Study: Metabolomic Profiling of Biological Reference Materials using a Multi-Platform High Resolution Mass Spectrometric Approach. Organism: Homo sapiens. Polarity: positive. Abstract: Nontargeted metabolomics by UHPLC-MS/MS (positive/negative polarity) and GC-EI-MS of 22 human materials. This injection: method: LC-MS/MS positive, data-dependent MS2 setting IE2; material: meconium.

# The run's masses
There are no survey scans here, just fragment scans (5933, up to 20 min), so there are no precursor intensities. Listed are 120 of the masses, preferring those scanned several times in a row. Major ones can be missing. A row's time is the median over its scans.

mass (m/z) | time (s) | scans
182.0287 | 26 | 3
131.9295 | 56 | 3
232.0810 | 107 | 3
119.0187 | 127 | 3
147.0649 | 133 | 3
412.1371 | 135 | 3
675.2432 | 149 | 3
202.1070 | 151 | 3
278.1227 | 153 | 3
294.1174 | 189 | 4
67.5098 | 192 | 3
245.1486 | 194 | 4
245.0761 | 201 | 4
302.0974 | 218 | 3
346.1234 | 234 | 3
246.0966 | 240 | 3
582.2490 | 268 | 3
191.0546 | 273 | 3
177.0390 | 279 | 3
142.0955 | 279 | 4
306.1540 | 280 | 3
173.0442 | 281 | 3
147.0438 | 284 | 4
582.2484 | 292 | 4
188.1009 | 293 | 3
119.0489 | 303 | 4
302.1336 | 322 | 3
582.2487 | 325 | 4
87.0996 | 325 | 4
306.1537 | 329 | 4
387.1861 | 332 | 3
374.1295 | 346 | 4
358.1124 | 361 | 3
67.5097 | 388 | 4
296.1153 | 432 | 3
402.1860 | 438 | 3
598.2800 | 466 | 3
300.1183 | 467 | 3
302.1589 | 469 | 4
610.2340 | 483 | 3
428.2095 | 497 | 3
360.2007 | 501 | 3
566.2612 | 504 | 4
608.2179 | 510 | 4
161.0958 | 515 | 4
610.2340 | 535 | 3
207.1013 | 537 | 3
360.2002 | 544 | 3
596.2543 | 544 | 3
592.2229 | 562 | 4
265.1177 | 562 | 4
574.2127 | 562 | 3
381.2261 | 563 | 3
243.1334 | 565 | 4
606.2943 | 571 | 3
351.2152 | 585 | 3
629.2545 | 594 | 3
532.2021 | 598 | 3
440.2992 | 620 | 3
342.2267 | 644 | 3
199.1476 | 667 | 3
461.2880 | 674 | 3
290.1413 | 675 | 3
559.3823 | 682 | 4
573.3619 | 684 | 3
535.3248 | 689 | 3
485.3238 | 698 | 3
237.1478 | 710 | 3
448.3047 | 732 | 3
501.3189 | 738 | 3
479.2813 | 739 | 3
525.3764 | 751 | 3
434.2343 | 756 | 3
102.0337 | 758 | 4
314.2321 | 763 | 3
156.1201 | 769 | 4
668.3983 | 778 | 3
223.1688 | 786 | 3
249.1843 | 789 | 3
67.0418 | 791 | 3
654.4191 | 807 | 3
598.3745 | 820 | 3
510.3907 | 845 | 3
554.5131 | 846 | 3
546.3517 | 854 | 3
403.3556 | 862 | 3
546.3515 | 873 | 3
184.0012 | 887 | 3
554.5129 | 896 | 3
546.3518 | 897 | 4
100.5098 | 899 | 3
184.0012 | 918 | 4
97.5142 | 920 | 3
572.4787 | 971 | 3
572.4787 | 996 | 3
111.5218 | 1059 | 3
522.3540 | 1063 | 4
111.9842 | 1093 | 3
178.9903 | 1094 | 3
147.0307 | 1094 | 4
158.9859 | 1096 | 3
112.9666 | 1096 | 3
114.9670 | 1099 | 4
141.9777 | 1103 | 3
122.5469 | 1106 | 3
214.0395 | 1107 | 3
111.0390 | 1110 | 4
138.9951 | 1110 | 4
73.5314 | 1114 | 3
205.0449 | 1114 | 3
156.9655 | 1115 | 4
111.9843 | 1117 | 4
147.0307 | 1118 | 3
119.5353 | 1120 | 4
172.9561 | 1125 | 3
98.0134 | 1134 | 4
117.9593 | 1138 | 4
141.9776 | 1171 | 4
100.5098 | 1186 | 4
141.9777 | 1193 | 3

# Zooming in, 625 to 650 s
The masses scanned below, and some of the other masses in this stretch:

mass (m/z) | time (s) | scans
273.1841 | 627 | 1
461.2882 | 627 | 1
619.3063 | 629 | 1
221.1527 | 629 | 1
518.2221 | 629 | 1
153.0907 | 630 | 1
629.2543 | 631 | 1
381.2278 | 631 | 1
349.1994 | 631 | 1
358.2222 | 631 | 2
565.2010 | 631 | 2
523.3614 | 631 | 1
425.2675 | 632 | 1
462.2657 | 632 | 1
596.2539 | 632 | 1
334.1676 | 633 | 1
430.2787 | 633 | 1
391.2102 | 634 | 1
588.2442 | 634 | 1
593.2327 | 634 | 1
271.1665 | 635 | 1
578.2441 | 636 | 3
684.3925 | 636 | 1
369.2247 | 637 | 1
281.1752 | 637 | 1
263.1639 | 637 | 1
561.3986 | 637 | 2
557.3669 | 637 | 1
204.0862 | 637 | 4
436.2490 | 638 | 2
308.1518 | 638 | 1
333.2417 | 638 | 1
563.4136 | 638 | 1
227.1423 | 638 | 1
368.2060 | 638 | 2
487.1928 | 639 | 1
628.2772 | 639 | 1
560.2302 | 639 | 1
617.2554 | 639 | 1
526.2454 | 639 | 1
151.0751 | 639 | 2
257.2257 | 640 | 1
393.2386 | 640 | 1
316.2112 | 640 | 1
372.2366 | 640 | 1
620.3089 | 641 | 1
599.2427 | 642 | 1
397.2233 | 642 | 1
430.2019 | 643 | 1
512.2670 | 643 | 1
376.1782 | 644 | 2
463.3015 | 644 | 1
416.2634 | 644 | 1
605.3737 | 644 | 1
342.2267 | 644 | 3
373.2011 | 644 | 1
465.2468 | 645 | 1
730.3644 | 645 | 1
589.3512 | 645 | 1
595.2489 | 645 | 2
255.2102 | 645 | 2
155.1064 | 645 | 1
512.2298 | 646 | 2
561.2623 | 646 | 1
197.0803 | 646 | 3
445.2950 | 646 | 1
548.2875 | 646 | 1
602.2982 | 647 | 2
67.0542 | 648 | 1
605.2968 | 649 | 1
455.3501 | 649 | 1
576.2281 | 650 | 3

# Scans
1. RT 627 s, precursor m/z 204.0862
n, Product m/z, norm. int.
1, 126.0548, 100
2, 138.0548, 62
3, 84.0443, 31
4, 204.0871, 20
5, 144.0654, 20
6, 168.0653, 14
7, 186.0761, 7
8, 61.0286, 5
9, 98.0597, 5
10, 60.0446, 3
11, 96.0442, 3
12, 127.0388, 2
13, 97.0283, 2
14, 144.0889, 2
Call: The ion is C8H14NO5+. (p = 1.00). Class: Organooxygen compounds.
Fragment ions: 61.0286 C2H5O2+; 84.0443 C4H6NO+; 98.0597 C5H8NO+; 126.0548 C6H8NO2+ loss of C2H6O3; 138.0548 C7H8NO2+; 144.0654 C6H10NO3+ loss of C2H4O2; 168.0653 C8H10NO3+ loss of 2 H2O; 186.0761 C8H12NO4+ loss of H2O; 204.0871 C8H14NO5+ (precursor)

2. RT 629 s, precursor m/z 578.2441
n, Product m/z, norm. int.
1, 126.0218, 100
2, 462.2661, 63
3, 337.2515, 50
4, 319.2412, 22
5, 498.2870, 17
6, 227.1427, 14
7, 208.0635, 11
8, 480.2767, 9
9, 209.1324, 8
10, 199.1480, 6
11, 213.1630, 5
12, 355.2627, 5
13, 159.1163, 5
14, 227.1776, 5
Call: The ion is C26H44NO9S2+. (p = 1.00). Class: Steroids and steroid derivatives.
Fragment ions: 126.0218 C2H8NO3S+; 159.1163 C12H15+; 199.1480 C15H19+; 208.0635 C7H14NO4S+; 209.1324 C16H17+; 213.1630 C16H21+; 227.1427 C16H19O+; 319.2412 C24H31+; 337.2515 C24H33O+; 355.2627 C24H35O2+; 480.2767 C26H42NO5S+ loss of H2O4S; 498.2870 C26H44NO6S+ loss of SO3

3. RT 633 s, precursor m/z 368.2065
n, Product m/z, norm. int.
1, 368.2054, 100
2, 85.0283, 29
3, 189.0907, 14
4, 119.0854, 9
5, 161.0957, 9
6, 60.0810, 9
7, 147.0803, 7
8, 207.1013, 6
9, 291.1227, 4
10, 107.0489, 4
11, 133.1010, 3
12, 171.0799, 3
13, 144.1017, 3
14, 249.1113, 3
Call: Ion C19H30NO6+, likely [M+H]+ of C19H29NO6; structure open. (p = 0.86).
Fragment ions: 60.0810 C3H10N+; 85.0283 C4H5O2+; 107.0489 C7H7O+; 119.0854 C9H11+; 133.1010 C10H13+; 144.1017 C7H14NO2+; 147.0803 C10H11O+; 161.0957 C11H13O+; 171.0799 C12H11O+; 189.0907 C12H13O2+; 207.1013 C12H15O3+; 249.1113 C14H17O4+; 291.1227 C16H19O5+; 368.2054 C19H30NO6+ (precursor)

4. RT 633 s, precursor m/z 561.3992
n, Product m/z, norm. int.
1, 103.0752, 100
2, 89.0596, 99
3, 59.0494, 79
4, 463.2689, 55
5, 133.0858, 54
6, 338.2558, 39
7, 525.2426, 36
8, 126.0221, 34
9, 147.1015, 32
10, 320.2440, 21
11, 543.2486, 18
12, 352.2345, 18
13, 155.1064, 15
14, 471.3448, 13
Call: By mass alone: 155.1064 C9H15O2+, 147.1015 C7H15O3+, 133.0858 C6H13O3+, 103.0752 C5H11O2+, 89.0596 C4H9O2+, 59.0494 C3H7O+. Often a marker: 133.0858 (polyethylene glycol unit), 89.0596 (polyethylene glycol unit); isomers are possible. Formula: undetermined. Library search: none.

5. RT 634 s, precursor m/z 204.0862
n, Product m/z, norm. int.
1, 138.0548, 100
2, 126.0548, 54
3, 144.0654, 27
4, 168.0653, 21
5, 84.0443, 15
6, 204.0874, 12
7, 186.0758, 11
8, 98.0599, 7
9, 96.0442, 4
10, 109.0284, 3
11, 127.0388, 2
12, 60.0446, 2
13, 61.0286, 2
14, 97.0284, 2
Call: The ion is C8H14NO5+. (p = 1.00). Class: Organooxygen compounds.
Fragment ions: 84.0443 C4H6NO+; 98.0599 C5H8NO+; 126.0548 C6H8NO2+ loss of C2H6O3; 138.0548 C7H8NO2+; 144.0654 C6H10NO3+ loss of C2H4O2; 168.0653 C8H10NO3+ loss of 2 H2O; 186.0758 C8H12NO4+ loss of H2O; 204.0874 C8H14NO5+ (precursor)

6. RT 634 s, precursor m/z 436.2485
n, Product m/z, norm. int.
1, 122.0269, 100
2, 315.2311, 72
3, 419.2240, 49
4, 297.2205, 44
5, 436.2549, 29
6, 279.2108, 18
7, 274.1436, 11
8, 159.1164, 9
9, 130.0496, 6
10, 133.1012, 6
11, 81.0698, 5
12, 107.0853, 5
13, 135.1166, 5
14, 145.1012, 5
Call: Ion C24H38NO4S+, likely [M+H]+ of C24H37NO4S; structure open. (p = 0.97). Class: Steroids and steroid derivatives.
Fragment ions: 81.0698 C6H9+; 107.0853 C8H11+; 122.0269 C3H8NO2S+; 130.0496 C5H8NO3+; 133.1012 C10H13+; 135.1166 C10H15+; 145.1012 C11H13+; 159.1164 C12H15+; 274.1436 C16H20NO3+; 279.2108 C21H27+; 297.2205 C21H29O+; 315.2311 C21H31O2+; 419.2240 C24H35O4S+ loss of NH3; 436.2549 C24H38NO4S+ (precursor)
Candidates for C24H37NO4S [M+H]+, with the chance of each: CC(=O)C1C(SCC(N)C(=O)O)CC2C3CC=C4CC(O)CCC4(C)C3CCC21C 0.15; not listed 0.85

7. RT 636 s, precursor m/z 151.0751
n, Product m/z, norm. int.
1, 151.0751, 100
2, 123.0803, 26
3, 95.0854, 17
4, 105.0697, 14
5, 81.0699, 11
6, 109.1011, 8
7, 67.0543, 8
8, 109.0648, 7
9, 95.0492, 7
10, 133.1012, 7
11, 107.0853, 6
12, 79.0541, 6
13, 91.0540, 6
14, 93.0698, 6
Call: The ion is C9H11O2+. May be an in-source fragment. (p = 1.00).
Fragment ions: 67.0543 C5H7+ loss of C4H4O2; 79.0541 C6H7+ loss of C3H4O2; 81.0699 C6H9+ loss of C3H2O2; 91.0540 C7H7+ loss of C2H4O2; 93.0698 C7H9+ loss of C2H2O2; 95.0492 C6H7O+ loss of C3H4O; 95.0854 C7H11+ loss of C2O2; 105.0697 C8H9+ loss of CH2O2; 107.0853 C8H11+ loss of CO2; 109.0648 C7H9O+ loss of C2H2O; 123.0803 C8H11O+ loss of CO; 151.0751 C9H11O2+ (precursor)

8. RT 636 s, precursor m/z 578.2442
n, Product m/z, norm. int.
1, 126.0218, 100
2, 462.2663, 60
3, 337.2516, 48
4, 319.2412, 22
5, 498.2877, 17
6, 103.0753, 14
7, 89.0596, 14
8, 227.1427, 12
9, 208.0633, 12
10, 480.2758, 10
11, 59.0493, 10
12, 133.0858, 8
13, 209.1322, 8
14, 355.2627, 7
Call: The ion is C26H44NO9S2+. (p = 1.00). Class: Steroids and steroid derivatives.
Fragment ions: 59.0493 C3H7O+; 89.0596 C4H9O2+; 103.0753 C5H11O2+; 126.0218 C2H8NO3S+; 133.0858 C6H13O3+; 208.0633 C7H14NO4S+; 209.1322 C16H17+; 227.1427 C16H19O+; 319.2412 C24H31+; 337.2516 C24H33O+; 355.2627 C24H35O2+; 480.2758 C26H42NO5S+ loss of H2O4S; 498.2877 C26H44NO6S+ loss of SO3

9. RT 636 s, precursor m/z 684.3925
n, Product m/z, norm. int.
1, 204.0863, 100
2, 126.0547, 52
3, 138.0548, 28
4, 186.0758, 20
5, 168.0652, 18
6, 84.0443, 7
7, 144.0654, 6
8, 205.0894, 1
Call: Best ion formula, uncertain: C35H58NO12+. (p = 0.78).
Fragment ions: 84.0443 C4H6NO+; 126.0547 C6H8NO2+; 138.0548 C7H8NO2+; 144.0654 C6H10NO3+; 168.0652 C8H10NO3+; 186.0758 C8H12NO4+; 204.0863 C8H14NO5+

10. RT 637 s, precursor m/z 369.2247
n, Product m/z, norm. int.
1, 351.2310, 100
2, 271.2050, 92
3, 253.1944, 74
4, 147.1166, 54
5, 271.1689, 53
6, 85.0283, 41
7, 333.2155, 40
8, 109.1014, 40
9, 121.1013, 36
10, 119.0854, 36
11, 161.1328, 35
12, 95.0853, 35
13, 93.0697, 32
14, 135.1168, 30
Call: Best ion formula, uncertain: C20H33O6+. This spectrum alone may not be enough to confirm it. (p = 0.55).
Fragment ions: 85.0283 C4H5O2+; 93.0697 C7H9+; 95.0853 C7H11+; 109.1014 C8H13+; 119.0854 C9H11+; 121.1013 C9H13+; 135.1168 C10H15+; 147.1166 C11H15+; 161.1328 C12H17+; 253.1944 C19H25+; 271.1689 C18H23O2+; 271.2050 C19H27O+

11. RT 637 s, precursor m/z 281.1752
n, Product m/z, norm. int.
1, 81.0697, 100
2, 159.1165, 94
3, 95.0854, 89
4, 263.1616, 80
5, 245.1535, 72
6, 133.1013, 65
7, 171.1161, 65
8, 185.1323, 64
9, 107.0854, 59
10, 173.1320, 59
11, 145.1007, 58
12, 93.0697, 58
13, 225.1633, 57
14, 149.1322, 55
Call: Level 4: C16H25O4+.
Fragment ions: 81.0697 C6H9+; 93.0697 C7H9+; 95.0854 C7H11+; 107.0854 C8H11+; 133.1013 C10H13+; 145.1007 C11H13+; 149.1322 C11H17+; 159.1165 C12H15+; 171.1161 C13H15+; 173.1320 C13H17+; 185.1323 C14H17+; 245.1535 C16H21O2+ loss of 2 H2O

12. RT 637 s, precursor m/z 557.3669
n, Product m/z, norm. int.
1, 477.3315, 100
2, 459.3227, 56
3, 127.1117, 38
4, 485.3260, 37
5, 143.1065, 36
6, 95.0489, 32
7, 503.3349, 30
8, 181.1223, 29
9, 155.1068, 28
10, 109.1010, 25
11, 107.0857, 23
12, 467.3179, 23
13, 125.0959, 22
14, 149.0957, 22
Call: Precursor loses 3 H2O to 503.3349. By mass alone: 155.1068 C9H15O2+, 149.0957 C10H13O+, 143.1065 C8H15O2+, 127.1117 C8H15O+, 125.0959 C8H13O+, 109.1010 C8H13+, 107.0857 C8H11+, 95.0489 C6H7O+. Formula: undetermined. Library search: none.

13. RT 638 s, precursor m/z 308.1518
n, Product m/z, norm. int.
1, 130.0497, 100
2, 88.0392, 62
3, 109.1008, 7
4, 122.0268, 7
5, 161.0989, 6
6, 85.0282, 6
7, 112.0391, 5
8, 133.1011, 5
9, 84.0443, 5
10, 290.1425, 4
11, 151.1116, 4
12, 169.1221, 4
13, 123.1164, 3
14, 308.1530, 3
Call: Ion C13H26NO5S+, likely [M+H]+ of C13H25NO5S; structure open. This scan alone may not settle the call. (p = 0.81).
Fragment ions: 84.0443 C4H6NO+; 85.0282 C4H5O2+; 88.0392 C3H6NO2+; 109.1008 C8H13+; 112.0391 C5H6NO2+; 122.0268 C3H8NO2S+; 130.0497 C5H8NO3+; 133.1011 C10H13+; 151.1116 C10H15O+; 161.0989 C8H17OS+; 290.1425 C13H24NO4S+ loss of H2O; 308.1530 C13H26NO5S+ (precursor)

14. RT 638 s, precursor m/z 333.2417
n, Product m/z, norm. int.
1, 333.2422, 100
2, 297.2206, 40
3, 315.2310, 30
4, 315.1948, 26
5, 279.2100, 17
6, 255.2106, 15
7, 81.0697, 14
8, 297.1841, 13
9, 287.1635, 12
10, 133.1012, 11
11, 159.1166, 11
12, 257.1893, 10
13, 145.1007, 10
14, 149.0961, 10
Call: Ion C21H33O3+, likely [M+H]+ of C21H32O3; structure open. (p = 0.75).
Fragment ions: 81.0697 C6H9+; 133.1012 C10H13+; 145.1007 C11H13+; 149.0961 C10H13O+; 159.1166 C12H15+; 255.2106 C19H27+ loss of C2H6O3; 257.1893 C18H25O+ loss of C3H8O2; 279.2100 C21H27+ loss of 3 H2O; 297.2206 C21H29O+ loss of 2 H2O; 315.2310 C21H31O2+ loss of H2O; 333.2422 C21H33O3+ (precursor)

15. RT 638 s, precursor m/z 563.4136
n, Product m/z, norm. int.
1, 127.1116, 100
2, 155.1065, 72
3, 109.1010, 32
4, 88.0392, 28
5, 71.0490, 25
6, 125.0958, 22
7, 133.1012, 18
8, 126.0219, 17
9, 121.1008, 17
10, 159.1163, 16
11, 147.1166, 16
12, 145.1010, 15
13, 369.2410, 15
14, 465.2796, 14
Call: By mass alone: 159.1163 C12H15+, 155.1065 C9H15O2+, 147.1166 C11H15+, 145.1010 C11H13+, 133.1012 C10H13+, 127.1116 C8H15O+, 125.0958 C8H13O+, 121.1008 C9H13+, 109.1010 C8H13+, 88.0392 C3H6NO2+, 71.0490 C4H7O+. Formula: undetermined. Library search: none.

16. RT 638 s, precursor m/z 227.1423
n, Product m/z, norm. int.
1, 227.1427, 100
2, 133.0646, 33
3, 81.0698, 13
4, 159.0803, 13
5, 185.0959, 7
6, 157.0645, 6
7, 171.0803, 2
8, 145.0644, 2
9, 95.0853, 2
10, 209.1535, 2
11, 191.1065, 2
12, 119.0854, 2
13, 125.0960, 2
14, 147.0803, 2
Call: The ion is C16H19O+. (p = 1.00).
Fragment ions: 81.0698 C6H9+; 95.0853 C7H11+; 119.0854 C9H11+; 125.0960 C8H13O+; 133.0646 C9H9O+ loss of C7H10; 145.0644 C10H9O+ loss of C6H10; 147.0803 C10H11O+ loss of C6H8; 157.0645 C11H9O+ loss of C5H10; 159.0803 C11H11O+ loss of C5H8; 171.0803 C12H11O+ loss of C4H8; 185.0959 C13H13O+ loss of C3H6; 227.1427 C16H19O+ (precursor)

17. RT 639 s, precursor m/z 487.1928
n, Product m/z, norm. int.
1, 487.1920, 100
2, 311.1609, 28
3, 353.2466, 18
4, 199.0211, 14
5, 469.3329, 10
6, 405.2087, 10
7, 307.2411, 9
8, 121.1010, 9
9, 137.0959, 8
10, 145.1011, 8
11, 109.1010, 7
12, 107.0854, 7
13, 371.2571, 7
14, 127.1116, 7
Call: Ion C24H32NaO9+, likely [M+Na]+ of C24H32O9; structure open. (p = 0.95).
Fragment ions: 107.0854 C8H11+; 109.1010 C8H13+; 121.1010 C9H13+; 127.1116 C8H15O+; 137.0959 C9H13O+; 145.1011 C11H13+; 199.0211 C6H8NaO6+; 311.1609 C18H24NaO3+; 487.1920 C24H32NaO9+ (precursor)
Candidates for C24H32O9 [M+Na]+, with the chance of each: 16-Glucuronide-estriol, CC12CCC3c4ccc(O)cc4CCC3C1CC(OC1OC(C(=O)O)C(O)C(O)C1O)C2O 0.09; estriol 3-glucuronide, CC12CCC3c4ccc(OC5OC(C(=O)O)C(O)C(O)C5O)cc4CCC3C1CC(O)C2O 0.09; 16alpha,17alpha-estriol 17-O-(beta-glucuronate), CC12CCC3c4ccc(O)cc4CCC3C1CC(O)C2OC1OC(C(=O)O)C(O)C(O)C1O 0.08; not listed 0.74

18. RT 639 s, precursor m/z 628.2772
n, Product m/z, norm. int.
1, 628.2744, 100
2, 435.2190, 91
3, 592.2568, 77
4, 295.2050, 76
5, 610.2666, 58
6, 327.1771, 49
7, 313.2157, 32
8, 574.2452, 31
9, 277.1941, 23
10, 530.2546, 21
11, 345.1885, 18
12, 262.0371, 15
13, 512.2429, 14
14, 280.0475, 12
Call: Best ion formula, uncertain: C30H46NO11S+. (p = 0.76).
Fragment ions: 262.0371 C9H12NO6S+; 277.1941 C21H25+; 280.0475 C9H14NO7S+; 295.2050 C21H27O+; 313.2157 C21H29O2+; 327.1771 C21H27OS+; 345.1885 C21H29O2S+; 435.2190 C24H35O5S+; 512.2429 C26H40O8S+•; 530.2546 C29H40NO6S+; 574.2452 C30H40NO8S+ loss of 3 H2O; 592.2568 C30H42NO9S+ loss of 2 H2O; 610.2666 C30H44NO10S+ loss of H2O; 628.2744 C30H46NO11S+ (precursor)

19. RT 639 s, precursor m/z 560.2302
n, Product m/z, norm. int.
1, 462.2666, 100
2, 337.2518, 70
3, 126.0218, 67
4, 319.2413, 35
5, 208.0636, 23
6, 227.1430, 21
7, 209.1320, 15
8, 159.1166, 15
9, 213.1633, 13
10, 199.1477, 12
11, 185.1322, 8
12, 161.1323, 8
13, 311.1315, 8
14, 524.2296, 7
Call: Best ion formula, uncertain: C26H42NO8S2+. (p = 0.52).
Fragment ions: 126.0218 C2H8NO3S+; 159.1166 C12H15+; 161.1323 C12H17+; 185.1322 C14H17+; 199.1477 C15H19+; 208.0636 C7H14NO4S+; 209.1320 C16H17+; 213.1633 C16H21+; 227.1430 C16H19O+; 311.1315 C16H23O4S+; 319.2413 C24H31+; 337.2518 C24H33O+; 462.2666 C26H40NO4S+ loss of H2O4S; 524.2296 C26H38NO8S+

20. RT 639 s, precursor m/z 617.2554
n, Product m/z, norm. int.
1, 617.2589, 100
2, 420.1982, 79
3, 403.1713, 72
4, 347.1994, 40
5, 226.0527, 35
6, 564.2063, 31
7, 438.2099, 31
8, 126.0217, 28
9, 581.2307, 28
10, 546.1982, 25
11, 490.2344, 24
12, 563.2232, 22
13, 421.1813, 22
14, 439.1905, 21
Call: The ion is C28H45N2O9S2+. This ion alone may not settle the call. (p = 0.91).
Fragment ions: 126.0217 C2H8NO3S+; 226.0527 C10H12NO3S+; 347.1994 C16H31N2O4S+; 420.1982 C26H30NO2S+; 438.2099 C26H32NO3S+; 439.1905 C21H31N2O6S+; 490.2344 C22H38N2O8S+•; 546.1982 C28H36NO6S2+; 563.2232 C28H39N2O6S2+ loss of 3 H2O; 564.2063 C28H38NO7S2+ loss of 2 H2O + NH3; 617.2589 C28H45N2O9S2+ (precursor)

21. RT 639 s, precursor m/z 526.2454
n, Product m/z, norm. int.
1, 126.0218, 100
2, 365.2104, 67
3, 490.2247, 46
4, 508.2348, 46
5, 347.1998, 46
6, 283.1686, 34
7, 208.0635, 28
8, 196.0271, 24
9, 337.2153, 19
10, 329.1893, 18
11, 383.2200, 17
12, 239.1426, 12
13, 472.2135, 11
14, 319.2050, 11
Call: Best ion formula, uncertain: C26H40NO8S+. (p = 0.79). Class: Steroids and steroid derivatives.
Fragment ions: 126.0218 C2H8NO3S+; 196.0271 C5H10NO5S+; 208.0635 C7H14NO4S+; 239.1426 C17H19O+; 283.1686 C19H23O2+; 319.2050 C23H27O+; 329.1893 C24H25O+; 337.2153 C23H29O2+; 347.1998 C24H27O2+; 365.2104 C24H29O3+; 383.2200 C24H31O4+; 472.2135 C26H34NO5S+ loss of 3 H2O; 490.2247 C26H36NO6S+ loss of 2 H2O; 508.2348 C26H38NO7S+ loss of H2O

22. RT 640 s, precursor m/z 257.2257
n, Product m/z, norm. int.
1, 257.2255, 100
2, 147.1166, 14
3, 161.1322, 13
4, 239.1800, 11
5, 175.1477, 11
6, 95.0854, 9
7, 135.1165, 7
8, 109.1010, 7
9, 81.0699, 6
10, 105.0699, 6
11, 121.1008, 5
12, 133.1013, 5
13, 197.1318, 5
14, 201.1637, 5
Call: Best ion formula, uncertain: C19H29+. (p = 0.86).
Fragment ions: 81.0699 C6H9+; 95.0854 C7H11+; 105.0699 C8H9+; 109.1010 C8H13+; 121.1008 C9H13+; 133.1013 C10H13+; 135.1165 C10H15+; 147.1166 C11H15+; 161.1322 C12H17+ loss of C7H12; 175.1477 C13H19+ loss of C6H10; 201.1637 C15H21+ loss of C4H8; 257.2255 C19H29+ (precursor)
Candidates, with the chance of each: Androstenol, CC12C=CCC1C1CCC3CC(O)CCC3(C)C1CC2 as [M+H-H2O]+ 0.18; CC12CCC3C(CCC4CC=CCC43C)C1CCC2O as [M+H-H2O]+ 0.04; C=C1CCCC2(C)C1CC=C1C=C(C(C)C)CCC12 as [M+H]+ 0.04; not listed 0.74

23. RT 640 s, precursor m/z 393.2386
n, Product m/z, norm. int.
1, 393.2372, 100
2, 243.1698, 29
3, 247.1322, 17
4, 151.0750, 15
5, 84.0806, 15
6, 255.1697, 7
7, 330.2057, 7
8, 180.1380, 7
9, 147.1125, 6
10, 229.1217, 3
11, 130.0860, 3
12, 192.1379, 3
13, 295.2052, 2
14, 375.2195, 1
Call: Ion C21H33N2O5+, likely [M+H]+ of C21H32N2O5; structure open. (p = 0.72).
Fragment ions: 84.0806 C5H10N+; 130.0860 C6H12NO2+; 147.1125 C6H15N2O2+; 151.0750 C9H11O2+; 180.1380 C11H18NO+; 192.1379 C12H18NO+; 229.1217 C15H17O2+; 243.1698 C12H23N2O3+; 247.1322 C15H19O3+; 255.1697 C13H23N2O3+; 330.2057 C20H28NO3+ loss of CH5NO2; 393.2372 C21H33N2O5+ (precursor)

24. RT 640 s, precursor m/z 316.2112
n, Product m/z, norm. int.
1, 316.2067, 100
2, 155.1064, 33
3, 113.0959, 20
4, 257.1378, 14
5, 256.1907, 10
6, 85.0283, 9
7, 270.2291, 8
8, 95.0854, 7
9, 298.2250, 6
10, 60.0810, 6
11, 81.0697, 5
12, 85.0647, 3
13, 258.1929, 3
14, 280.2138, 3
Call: Precursor loses C3H9N to 257.1378, C2H4O2 to 256.1907. By mass alone: 155.1064 C9H15O2+, 113.0959 C7H13O+, 95.0854 C7H11+, 85.0647 C5H9O+, 85.0283 C4H5O2+, 81.0697 C6H9+, 60.0810 C3H10N+. Often a marker: 85.0283 (the acylcarnitine marker); isomers are possible. Candidate ion formulas, none certain: C16H30NO5+, score 0.39. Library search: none.

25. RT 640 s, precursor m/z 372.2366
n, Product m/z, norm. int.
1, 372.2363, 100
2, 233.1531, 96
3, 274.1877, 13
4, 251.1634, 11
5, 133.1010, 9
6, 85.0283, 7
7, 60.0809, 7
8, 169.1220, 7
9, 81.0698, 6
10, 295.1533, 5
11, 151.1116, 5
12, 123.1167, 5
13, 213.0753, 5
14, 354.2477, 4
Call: By mass alone: 169.1220 C10H17O2+, 151.1116 C10H15O+, 133.1010 C10H13+, 123.1167 C9H15+, 85.0283 C4H5O2+, 81.0698 C6H9+, 60.0809 C3H10N+. Formula: undetermined. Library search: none.

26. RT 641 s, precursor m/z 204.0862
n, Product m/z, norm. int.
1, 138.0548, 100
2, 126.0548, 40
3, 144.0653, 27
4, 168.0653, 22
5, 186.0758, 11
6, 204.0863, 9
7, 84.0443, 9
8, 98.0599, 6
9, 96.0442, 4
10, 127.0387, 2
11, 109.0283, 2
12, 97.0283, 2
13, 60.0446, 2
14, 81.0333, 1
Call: The ion is C8H14NO5+. (p = 1.00). Class: Organooxygen compounds.
Fragment ions: 84.0443 C4H6NO+; 98.0599 C5H8NO+; 126.0548 C6H8NO2+ loss of C2H6O3; 138.0548 C7H8NO2+; 144.0653 C6H10NO3+ loss of C2H4O2; 168.0653 C8H10NO3+ loss of 2 H2O; 186.0758 C8H12NO4+ loss of H2O; 204.0863 C8H14NO5+ (precursor)

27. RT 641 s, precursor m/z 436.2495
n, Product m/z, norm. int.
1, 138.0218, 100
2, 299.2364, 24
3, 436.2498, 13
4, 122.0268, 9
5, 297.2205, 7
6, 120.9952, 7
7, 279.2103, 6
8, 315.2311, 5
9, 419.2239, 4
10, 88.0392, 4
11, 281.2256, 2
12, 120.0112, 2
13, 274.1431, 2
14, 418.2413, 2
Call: Ion C24H38NO4S+, likely [M+H]+ of C24H37NO4S; structure open. This scan alone may not settle the call. (p = 0.70).
Fragment ions: 88.0392 C3H6NO2+; 120.9952 C3H5O3S+; 122.0268 C3H8NO2S+; 138.0218 C3H8NO3S+; 279.2103 C21H27+; 297.2205 C21H29O+; 299.2364 C21H31O+; 315.2311 C21H31O2+; 419.2239 C24H35O4S+ loss of NH3; 436.2498 C24H38NO4S+ (precursor)
Candidates for C24H37NO4S [M+H]+, with the chance of each: CC(=O)C1C(SCC(N)C(=O)O)CC2C3CC=C4CC(O)CCC4(C)C3CCC21C 0.18; not listed 0.82

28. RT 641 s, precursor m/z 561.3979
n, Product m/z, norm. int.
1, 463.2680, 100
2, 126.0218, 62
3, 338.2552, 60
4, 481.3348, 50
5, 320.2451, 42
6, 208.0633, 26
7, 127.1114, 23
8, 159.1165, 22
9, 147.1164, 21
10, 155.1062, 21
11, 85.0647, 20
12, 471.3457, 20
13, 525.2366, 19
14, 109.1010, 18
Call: By mass alone: 159.1165 C12H15+, 155.1062 C9H15O2+, 147.1164 C11H15+, 127.1114 C8H15O+, 109.1010 C8H13+, 85.0647 C5H9O+. Formula: undetermined. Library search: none.

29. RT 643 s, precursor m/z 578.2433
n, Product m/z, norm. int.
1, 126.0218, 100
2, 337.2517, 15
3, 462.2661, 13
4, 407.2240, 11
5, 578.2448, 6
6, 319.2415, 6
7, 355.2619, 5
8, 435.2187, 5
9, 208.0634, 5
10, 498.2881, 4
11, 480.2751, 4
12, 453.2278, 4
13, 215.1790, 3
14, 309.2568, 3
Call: The ion is C26H44NO9S2+. (p = 1.00). Class: Steroids and steroid derivatives.
Fragment ions: 126.0218 C2H8NO3S+; 208.0634 C7H14NO4S+; 319.2415 C24H31+; 337.2517 C24H33O+; 355.2619 C24H35O2+; 407.2240 C23H35O4S+; 435.2187 C24H35O5S+; 498.2881 C26H44NO6S+ loss of SO3; 578.2448 C26H44NO9S2+ (precursor)

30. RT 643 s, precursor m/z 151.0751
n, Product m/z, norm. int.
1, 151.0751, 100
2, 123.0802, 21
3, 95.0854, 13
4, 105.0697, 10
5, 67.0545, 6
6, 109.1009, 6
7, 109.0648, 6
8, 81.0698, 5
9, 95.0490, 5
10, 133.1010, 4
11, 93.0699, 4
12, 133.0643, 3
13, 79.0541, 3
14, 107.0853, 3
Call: The ion is C9H11O2+. May be an in-source fragment. (p = 1.00).
Fragment ions: 67.0545 C5H7+ loss of C4H4O2; 79.0541 C6H7+ loss of C3H4O2; 81.0698 C6H9+ loss of C3H2O2; 93.0699 C7H9+ loss of C2H2O2; 95.0490 C6H7O+ loss of C3H4O; 95.0854 C7H11+ loss of C2O2; 105.0697 C8H9+ loss of CH2O2; 107.0853 C8H11+ loss of CO2; 109.0648 C7H9O+ loss of C2H2O; 123.0802 C8H11O+ loss of CO; 133.0643 C9H9O+ loss of H2O; 151.0751 C9H11O2+ (precursor)

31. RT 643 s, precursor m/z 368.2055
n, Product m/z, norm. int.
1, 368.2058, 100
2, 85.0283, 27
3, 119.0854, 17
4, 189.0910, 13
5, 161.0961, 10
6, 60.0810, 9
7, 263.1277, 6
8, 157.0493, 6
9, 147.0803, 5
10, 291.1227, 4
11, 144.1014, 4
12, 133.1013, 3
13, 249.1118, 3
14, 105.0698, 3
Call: Ion C19H30NO6+, likely [M+H]+ of C19H29NO6; structure open. (p = 0.85). Class: Fatty Acyls.
Fragment ions: 60.0810 C3H10N+; 85.0283 C4H5O2+; 105.0698 C8H9+; 119.0854 C9H11+; 133.1013 C10H13+; 144.1014 C7H14NO2+; 147.0803 C10H11O+; 157.0493 C7H9O4+; 161.0961 C11H13O+; 189.0910 C12H13O2+; 249.1118 C14H17O4+; 263.1277 C15H19O4+; 291.1227 C16H19O5+; 368.2058 C19H30NO6+ (precursor)

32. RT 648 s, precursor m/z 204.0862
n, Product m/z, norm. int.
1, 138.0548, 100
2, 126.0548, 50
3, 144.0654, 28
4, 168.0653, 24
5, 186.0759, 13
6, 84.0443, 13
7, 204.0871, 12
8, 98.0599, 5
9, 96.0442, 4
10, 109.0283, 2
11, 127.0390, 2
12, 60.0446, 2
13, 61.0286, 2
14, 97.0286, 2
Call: The ion is C8H14NO5+. (p = 1.00). Class: Organooxygen compounds.
Fragment ions: 84.0443 C4H6NO+; 98.0599 C5H8NO+; 126.0548 C6H8NO2+ loss of C2H6O3; 138.0548 C7H8NO2+; 144.0654 C6H10NO3+ loss of C2H4O2; 168.0653 C8H10NO3+ loss of 2 H2O; 186.0759 C8H12NO4+ loss of H2O; 204.0871 C8H14NO5+ (precursor)

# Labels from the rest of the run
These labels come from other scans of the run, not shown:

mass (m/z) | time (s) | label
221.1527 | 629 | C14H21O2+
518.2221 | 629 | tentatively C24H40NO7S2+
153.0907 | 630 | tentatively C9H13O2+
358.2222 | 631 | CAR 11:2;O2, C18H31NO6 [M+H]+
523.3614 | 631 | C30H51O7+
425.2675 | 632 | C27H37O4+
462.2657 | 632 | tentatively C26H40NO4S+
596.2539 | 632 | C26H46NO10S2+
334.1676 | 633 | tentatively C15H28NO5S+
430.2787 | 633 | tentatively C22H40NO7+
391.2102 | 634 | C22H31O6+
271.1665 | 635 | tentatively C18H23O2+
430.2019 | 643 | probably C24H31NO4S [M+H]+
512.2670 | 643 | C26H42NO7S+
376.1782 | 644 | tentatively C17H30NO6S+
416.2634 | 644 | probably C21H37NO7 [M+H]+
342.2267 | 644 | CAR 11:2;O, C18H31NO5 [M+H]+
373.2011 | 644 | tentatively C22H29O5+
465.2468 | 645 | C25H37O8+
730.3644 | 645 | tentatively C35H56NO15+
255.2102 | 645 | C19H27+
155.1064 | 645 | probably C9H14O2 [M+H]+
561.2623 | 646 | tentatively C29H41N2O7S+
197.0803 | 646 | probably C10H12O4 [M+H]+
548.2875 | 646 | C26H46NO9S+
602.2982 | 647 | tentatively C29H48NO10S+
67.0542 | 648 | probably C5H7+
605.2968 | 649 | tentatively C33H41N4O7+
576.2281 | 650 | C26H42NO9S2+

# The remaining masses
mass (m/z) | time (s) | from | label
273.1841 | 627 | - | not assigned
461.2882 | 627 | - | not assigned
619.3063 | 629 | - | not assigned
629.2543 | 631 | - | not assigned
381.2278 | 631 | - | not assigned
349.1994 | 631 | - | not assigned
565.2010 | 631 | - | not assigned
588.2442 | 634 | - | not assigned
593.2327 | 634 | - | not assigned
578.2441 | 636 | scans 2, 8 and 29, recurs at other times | C26H44NO9S2+ (perhaps background, or a peak's tail)
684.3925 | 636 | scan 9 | tentatively C35H58NO12+
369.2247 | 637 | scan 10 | tentatively C20H33O6+
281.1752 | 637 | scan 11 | C16H25O4+
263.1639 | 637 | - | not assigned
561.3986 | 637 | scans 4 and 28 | not assigned
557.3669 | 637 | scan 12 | not assigned
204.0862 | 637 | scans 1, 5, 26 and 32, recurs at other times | C8H14NO5+ (perhaps background, or a peak's tail)
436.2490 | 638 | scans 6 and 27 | probably C24H37NO4S [M+H]+
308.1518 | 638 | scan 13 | probably C13H25NO5S [M+H]+
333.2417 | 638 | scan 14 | probably C21H32O3 [M+H]+
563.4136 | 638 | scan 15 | not assigned
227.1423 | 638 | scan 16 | C16H19O+
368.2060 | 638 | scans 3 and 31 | probably C19H29NO6 [M+H]+
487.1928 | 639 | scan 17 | probably C24H32O9 [M+Na]+
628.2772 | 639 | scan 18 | tentatively C30H46NO11S+
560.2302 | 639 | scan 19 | tentatively C26H42NO8S2+
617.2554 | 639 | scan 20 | probably C28H45N2O9S2+
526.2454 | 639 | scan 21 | tentatively C26H40NO8S+
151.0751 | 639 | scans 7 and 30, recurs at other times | C9H11O2+ (perhaps background, or a peak's tail)
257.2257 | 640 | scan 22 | tentatively C19H29+
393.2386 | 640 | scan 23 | probably C21H32N2O5 [M+H]+
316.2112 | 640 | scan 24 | not assigned
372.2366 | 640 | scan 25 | not assigned
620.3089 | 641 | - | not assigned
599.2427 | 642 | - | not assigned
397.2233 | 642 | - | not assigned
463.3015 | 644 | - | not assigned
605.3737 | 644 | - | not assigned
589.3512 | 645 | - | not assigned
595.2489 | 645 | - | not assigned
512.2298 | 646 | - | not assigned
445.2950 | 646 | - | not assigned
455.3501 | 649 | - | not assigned